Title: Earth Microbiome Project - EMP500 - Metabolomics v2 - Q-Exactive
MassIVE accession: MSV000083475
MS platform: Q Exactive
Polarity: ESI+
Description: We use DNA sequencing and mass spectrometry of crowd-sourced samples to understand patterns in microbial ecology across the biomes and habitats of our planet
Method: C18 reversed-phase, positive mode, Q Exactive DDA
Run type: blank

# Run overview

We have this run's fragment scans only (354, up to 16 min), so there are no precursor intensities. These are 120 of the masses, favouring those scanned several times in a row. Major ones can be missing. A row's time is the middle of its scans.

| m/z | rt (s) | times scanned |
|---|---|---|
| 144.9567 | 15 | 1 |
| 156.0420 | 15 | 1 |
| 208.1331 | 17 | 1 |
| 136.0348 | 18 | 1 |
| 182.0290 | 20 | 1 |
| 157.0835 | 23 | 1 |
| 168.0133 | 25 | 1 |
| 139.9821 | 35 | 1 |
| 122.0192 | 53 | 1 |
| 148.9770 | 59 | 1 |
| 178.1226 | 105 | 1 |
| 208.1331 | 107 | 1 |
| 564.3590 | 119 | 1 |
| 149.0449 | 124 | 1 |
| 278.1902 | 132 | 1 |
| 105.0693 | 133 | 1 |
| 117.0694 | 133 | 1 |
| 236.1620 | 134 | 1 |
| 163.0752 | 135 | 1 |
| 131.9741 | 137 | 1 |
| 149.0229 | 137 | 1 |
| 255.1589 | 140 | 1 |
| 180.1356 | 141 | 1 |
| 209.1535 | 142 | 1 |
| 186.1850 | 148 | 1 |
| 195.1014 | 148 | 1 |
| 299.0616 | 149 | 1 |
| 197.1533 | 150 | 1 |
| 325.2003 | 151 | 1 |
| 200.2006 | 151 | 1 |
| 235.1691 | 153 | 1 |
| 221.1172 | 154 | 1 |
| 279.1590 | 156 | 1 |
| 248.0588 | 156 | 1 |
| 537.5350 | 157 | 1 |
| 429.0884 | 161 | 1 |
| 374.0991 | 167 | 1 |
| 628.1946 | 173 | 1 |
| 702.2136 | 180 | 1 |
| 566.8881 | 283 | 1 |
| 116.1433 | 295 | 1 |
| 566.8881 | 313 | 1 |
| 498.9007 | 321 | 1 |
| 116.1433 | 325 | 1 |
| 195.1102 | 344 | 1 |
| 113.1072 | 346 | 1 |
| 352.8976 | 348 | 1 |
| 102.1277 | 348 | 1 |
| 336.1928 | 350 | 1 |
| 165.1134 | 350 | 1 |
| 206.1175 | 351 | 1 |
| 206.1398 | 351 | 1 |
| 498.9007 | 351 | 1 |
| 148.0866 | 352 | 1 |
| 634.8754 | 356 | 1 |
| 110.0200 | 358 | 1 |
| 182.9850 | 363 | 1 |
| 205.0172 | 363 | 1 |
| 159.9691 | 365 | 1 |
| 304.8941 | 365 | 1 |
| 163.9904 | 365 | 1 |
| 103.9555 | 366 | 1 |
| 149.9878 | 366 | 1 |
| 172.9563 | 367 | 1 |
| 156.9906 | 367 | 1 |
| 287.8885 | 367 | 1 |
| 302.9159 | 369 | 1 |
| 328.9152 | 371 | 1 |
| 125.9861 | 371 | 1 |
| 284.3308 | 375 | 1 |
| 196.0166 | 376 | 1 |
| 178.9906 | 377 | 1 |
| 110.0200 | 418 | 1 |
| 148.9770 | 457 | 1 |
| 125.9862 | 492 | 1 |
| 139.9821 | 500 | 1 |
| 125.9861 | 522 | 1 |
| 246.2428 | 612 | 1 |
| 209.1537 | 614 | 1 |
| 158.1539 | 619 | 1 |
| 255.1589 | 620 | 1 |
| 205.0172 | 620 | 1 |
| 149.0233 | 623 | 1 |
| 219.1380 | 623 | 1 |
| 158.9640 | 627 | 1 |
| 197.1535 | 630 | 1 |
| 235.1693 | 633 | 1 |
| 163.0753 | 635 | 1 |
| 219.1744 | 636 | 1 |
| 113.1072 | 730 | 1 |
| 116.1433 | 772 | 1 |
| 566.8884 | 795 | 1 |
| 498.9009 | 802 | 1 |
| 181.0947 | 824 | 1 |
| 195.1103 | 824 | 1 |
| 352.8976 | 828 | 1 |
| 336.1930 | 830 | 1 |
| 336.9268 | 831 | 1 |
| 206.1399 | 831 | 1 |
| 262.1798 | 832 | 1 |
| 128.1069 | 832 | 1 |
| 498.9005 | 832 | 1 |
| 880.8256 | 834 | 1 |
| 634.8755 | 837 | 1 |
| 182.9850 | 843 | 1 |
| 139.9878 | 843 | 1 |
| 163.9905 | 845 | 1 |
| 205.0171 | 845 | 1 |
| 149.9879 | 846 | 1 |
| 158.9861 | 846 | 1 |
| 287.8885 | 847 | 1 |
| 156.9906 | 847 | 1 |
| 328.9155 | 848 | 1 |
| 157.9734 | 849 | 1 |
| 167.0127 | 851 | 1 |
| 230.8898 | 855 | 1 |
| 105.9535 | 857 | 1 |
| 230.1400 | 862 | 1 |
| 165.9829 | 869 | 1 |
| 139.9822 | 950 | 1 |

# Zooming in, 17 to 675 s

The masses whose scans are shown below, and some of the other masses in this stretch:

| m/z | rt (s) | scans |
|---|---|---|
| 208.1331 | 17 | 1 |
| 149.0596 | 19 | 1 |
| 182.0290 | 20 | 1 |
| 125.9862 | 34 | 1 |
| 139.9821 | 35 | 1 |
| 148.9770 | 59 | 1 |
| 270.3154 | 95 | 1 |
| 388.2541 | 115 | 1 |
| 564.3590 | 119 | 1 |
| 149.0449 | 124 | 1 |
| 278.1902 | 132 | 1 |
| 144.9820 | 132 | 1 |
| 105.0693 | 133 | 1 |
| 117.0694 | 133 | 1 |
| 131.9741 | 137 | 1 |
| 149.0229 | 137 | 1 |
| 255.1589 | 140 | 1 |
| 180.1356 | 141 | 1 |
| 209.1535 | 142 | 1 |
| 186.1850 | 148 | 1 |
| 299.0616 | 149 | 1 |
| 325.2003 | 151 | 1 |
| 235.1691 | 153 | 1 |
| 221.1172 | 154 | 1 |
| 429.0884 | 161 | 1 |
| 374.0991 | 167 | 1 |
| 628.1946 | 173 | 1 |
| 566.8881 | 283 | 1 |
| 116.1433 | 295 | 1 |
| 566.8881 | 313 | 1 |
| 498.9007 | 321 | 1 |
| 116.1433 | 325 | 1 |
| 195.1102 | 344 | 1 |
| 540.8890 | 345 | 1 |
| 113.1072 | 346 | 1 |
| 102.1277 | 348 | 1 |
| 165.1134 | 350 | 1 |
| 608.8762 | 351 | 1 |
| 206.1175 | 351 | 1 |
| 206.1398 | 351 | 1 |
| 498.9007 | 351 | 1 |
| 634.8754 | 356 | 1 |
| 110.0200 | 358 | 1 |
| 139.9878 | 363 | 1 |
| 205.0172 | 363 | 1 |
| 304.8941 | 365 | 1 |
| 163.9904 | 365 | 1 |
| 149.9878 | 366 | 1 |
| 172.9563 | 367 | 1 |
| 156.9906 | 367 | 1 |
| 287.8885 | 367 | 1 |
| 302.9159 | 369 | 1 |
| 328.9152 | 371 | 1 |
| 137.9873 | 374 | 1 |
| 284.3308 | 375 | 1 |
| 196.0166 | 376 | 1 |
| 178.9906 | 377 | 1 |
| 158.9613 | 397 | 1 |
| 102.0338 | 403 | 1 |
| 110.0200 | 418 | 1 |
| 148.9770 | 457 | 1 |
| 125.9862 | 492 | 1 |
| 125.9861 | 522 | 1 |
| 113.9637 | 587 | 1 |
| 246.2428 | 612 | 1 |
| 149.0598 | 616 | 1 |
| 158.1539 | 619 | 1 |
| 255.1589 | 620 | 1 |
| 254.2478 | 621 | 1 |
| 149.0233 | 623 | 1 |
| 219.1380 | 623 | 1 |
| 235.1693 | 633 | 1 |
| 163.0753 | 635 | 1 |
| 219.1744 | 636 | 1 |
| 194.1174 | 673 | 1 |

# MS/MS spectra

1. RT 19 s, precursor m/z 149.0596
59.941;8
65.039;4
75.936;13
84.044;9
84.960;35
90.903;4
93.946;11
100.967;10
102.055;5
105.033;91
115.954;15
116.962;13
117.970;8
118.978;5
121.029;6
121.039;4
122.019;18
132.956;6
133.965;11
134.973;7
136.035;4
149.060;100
Ion C9H9O2+, likely [M+H]+ of C9H8O2; structure open.

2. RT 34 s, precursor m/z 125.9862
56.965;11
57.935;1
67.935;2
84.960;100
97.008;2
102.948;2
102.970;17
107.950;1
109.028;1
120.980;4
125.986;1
Likely calcium adduct ion: CaC3H4NO2+.

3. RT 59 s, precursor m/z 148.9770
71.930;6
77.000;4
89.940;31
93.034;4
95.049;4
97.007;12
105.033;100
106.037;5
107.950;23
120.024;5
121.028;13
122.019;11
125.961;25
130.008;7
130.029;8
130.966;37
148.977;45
Likely iron adduct ion: FeC2H7NO3+.

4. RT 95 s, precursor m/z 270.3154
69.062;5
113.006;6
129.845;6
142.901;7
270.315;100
Composition C18H40N+; not identified further.

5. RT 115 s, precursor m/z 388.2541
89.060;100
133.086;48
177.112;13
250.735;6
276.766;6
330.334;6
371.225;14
Likely Octaethylene glycol, OCCOCCOCCOCCOCCOCCOCCOCCO (C16H34O9, [M+NH4]+). Likely class: Organooxygen compounds.
Candidates for C16H34O9 [M+NH4]+, with the chance of each:
  Octaethylene glycol, OCCOCCOCCOCCOCCOCCOCCOCCO, p=0.89
  not listed, p=0.11
Peaks:
  177.112 = C8H17O4+ (*CCOCCOCCOCCO)
  133.086 = C6H13O3+ (*CCOCCOCCO)
  89.060 = C4H9O2+ (*CCOCCO)

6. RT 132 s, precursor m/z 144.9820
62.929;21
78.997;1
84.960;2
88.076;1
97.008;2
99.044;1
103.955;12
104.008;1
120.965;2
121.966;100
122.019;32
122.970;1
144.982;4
Likely inorganic or metal-containing ion.

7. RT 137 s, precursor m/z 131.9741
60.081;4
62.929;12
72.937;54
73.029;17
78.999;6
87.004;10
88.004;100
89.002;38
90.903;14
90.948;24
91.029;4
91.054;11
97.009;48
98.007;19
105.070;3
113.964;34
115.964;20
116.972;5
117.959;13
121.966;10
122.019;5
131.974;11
Likely iron adduct ion: FeC2H6NO2+.

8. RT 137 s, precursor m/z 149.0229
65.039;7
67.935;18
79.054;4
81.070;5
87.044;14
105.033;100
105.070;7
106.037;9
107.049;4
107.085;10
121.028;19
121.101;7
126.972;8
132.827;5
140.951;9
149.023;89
Composition C8H5O3+; not identified further. A better scan would help confirm this.
Peaks:
  149.023 = C8H5O3+ precursor
  121.028 = C7H5O2+ loss of CO
  105.033 = C7H5O+ loss of CO2
  65.039 = C5H5+ loss of C3O3

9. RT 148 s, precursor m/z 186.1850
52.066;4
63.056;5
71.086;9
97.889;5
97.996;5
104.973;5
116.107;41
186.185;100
Ion C11H24NO+, likely [M+H]+ of C11H23NO; structure open. A better scan would help confirm this.
Peaks:
  186.185 = C11H24NO+ precursor
  116.107 = C6H14NO+ loss of C5H10
  71.086 = C5H11+ loss of C6H13NO

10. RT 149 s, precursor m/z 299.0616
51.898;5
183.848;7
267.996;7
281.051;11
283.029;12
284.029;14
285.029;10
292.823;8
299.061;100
Likely metal adduct ion. A better scan would help confirm this.

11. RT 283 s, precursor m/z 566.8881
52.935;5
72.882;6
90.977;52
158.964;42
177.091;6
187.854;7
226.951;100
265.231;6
Likely salt cluster ion.

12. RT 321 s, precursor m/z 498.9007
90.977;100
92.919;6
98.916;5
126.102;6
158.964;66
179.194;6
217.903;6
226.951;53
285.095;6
Likely salt cluster ion.

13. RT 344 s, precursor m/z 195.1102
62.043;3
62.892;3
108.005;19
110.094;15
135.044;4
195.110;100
Ion C8H16N2NaO2+, likely [M+Na]+ of C8H16N2O2; structure open.
Peaks:
  195.110 = C8H16N2NaO2+ precursor
  110.094 = C5H13NNa+ loss of C3H3NO2
  108.005 = C3H3NNaO2+ loss of C5H13N

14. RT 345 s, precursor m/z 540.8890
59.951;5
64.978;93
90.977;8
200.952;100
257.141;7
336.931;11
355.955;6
Likely inorganic or metal-containing ion.

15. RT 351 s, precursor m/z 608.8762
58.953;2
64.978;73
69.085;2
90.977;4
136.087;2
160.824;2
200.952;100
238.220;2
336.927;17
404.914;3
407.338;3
Likely inorganic or metal-containing ion.

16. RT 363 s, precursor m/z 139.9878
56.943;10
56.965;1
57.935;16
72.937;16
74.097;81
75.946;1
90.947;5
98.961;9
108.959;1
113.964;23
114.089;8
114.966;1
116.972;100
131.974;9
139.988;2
Likely inorganic or metal-containing ion.

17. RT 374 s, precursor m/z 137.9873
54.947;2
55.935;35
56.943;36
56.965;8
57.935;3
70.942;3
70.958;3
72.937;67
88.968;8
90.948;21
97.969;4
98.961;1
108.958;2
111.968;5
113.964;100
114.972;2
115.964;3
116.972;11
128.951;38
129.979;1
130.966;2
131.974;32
Likely inorganic or metal-containing ion.

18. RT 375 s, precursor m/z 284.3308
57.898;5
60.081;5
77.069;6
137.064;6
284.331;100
Composition C19H42N+; not identified further.

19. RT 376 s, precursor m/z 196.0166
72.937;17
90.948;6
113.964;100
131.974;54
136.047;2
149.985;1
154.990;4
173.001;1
Likely inorganic or metal-containing ion.

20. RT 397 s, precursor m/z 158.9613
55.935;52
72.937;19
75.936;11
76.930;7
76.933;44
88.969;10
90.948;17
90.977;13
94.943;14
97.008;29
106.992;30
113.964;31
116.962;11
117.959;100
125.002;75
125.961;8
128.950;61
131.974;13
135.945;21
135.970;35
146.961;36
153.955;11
Likely inorganic or metal-containing ion.

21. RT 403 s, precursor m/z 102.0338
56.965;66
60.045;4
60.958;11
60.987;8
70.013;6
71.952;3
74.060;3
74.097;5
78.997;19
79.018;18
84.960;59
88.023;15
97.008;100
No confident formula. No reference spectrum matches.

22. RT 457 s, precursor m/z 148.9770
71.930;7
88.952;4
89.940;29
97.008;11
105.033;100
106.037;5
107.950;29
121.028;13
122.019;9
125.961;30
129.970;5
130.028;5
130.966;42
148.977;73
Likely iron adduct ion: FeC2H7NO3+.

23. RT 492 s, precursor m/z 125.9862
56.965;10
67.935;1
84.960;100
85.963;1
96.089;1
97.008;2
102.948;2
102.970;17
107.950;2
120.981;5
Likely calcium adduct ion: CaC3H4NO2+.

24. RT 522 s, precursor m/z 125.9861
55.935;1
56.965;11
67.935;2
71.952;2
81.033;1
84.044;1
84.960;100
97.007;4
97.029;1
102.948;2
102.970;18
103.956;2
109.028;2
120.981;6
Likely calcium adduct ion: CaC3H4NO2+.

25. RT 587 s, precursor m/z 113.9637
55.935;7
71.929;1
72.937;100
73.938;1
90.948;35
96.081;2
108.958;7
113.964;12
Likely inorganic or metal-containing ion.

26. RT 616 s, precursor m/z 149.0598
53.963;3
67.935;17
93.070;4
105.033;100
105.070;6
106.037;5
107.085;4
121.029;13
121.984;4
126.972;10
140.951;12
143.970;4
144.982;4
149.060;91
Composition C9H9O2+; not identified further.
Peaks:
  149.060 = C9H9O2+ precursor
  121.029 = C7H5O2+ loss of C2H4
  105.070 = C8H9+ loss of CO2
  105.033 = C7H5O+ loss of C2H4O

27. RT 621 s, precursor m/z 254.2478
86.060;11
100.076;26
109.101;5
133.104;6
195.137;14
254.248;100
Composition C16H32NO+; not identified further.
Peaks:
  254.248 = C16H32NO+ precursor
  109.101 = C8H13+ loss of C8H19NO
  100.076 = C5H10NO+ loss of C11H22
  86.060 = C4H8NO+ loss of C12H24

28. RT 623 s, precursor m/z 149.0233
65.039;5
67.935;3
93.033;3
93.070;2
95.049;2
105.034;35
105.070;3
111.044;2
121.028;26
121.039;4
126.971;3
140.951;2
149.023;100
Composition C8H5O3+; not identified further.
Peaks:
  149.023 = C8H5O3+ precursor
  121.028 = C7H5O2+ loss of CO
  105.034 = C7H5O+ loss of CO2
  93.033 = C6H5O+ loss of C2O2
  65.039 = C5H5+ loss of C3O3

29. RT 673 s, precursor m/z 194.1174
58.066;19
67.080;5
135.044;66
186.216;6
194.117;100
Ion C11H16NO2+, likely [M+H]+ of C11H15NO2; structure open.
Candidates for C11H15NO2 [M+H]+, with the chance of each:
  1,3-Benzodioxolylbutanamine, CCC(N)Cc1ccc2c(c1)OCO2, p=0.11
  CNC(C)Cc1cccc(C(=O)O)c1 (in silico), p=0.06
  3-[[ethyl(methyl)amino]methyl]benzoic acid, CCN(C)Cc1cccc(C(=O)O)c1, p=0.05
  not listed, p=0.78
Peaks:
  194.117 = C11H16NO2+ precursor
  135.044 = C8H7O2+ loss of C3H9N
  58.066 = C3H8N+ loss of C8H8O2

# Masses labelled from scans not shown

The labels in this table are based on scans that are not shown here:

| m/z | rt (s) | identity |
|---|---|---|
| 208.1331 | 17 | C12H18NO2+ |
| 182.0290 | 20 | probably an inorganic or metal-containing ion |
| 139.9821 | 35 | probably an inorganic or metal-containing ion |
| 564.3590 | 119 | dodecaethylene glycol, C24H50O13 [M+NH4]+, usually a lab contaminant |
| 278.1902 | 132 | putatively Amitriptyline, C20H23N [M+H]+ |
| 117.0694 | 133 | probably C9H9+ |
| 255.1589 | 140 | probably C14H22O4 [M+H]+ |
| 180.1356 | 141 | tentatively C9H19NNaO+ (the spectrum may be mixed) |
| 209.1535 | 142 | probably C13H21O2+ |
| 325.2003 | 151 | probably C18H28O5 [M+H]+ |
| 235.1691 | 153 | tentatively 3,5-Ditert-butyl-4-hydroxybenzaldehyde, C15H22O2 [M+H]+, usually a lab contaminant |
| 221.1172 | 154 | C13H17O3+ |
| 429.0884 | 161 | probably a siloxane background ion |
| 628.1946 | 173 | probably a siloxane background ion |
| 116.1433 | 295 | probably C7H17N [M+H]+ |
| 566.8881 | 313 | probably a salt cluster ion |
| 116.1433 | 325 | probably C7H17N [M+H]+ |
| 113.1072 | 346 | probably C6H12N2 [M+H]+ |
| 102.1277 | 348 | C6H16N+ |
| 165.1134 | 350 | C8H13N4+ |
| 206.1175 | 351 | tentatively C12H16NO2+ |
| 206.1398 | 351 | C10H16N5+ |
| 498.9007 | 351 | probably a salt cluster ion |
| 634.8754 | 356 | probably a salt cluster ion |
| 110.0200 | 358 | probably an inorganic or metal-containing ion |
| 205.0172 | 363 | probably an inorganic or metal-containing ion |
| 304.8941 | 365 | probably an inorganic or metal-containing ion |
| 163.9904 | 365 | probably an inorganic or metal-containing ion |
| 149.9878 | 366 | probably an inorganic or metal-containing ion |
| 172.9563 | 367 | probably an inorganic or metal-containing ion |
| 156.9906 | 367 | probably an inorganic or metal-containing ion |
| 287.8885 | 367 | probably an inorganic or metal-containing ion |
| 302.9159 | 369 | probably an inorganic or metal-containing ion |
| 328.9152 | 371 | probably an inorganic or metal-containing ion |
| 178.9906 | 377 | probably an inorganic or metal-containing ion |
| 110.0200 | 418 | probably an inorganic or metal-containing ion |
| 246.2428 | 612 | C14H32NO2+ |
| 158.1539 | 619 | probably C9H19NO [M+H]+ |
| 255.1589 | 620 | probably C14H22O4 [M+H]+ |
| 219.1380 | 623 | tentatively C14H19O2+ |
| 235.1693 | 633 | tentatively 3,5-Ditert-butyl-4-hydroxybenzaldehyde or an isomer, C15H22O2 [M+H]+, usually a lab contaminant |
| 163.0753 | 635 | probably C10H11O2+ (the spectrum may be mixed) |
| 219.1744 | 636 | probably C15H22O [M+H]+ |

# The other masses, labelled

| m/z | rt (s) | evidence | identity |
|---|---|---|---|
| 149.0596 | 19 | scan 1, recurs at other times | probably C9H8O2 [M+H]+ (perhaps background, or a peak's tail) |
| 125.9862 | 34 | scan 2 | probably a calcium adduct ion |
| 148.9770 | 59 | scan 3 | probably an iron adduct ion |
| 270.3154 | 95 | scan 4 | probably C18H40N+ |
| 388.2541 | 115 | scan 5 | likely Octaethylene glycol, C16H34O9 [M+NH4]+, usually a lab contaminant |
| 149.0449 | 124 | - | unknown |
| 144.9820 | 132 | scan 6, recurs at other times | probably an inorganic or metal-containing ion (perhaps background, or a peak's tail) |
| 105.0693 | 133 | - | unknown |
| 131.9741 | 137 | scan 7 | probably an iron adduct ion |
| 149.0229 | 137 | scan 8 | probably C8H5O3+ |
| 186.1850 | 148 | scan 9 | probably C11H23NO [M+H]+ |
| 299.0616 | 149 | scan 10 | probably a metal adduct ion |
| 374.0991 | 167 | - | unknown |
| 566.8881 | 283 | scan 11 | probably a salt cluster ion |
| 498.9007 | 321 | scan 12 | probably a salt cluster ion |
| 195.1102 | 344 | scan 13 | probably C8H16N2O2 [M+Na]+ |
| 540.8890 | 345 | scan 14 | probably an inorganic or metal-containing ion |
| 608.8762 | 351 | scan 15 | probably an inorganic or metal-containing ion |
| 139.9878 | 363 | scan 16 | probably an inorganic or metal-containing ion |
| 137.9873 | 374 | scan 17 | probably an inorganic or metal-containing ion |
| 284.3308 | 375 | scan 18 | probably C19H42N+ |
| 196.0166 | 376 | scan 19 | probably an inorganic or metal-containing ion |
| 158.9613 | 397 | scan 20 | probably an inorganic or metal-containing ion |
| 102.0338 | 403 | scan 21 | unknown |
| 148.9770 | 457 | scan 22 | probably an iron adduct ion |
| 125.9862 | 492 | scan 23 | probably a calcium adduct ion |
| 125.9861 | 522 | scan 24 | probably a calcium adduct ion |
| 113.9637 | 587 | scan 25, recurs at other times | probably an inorganic or metal-containing ion (perhaps background, or a peak's tail) |
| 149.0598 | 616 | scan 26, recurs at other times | C9H9O2+ (perhaps background, or a peak's tail) |
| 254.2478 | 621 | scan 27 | C16H32NO+ |
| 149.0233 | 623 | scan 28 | C8H5O3+ |
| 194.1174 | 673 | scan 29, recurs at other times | probably C11H15NO2 [M+H]+ (perhaps background, or a peak's tail) |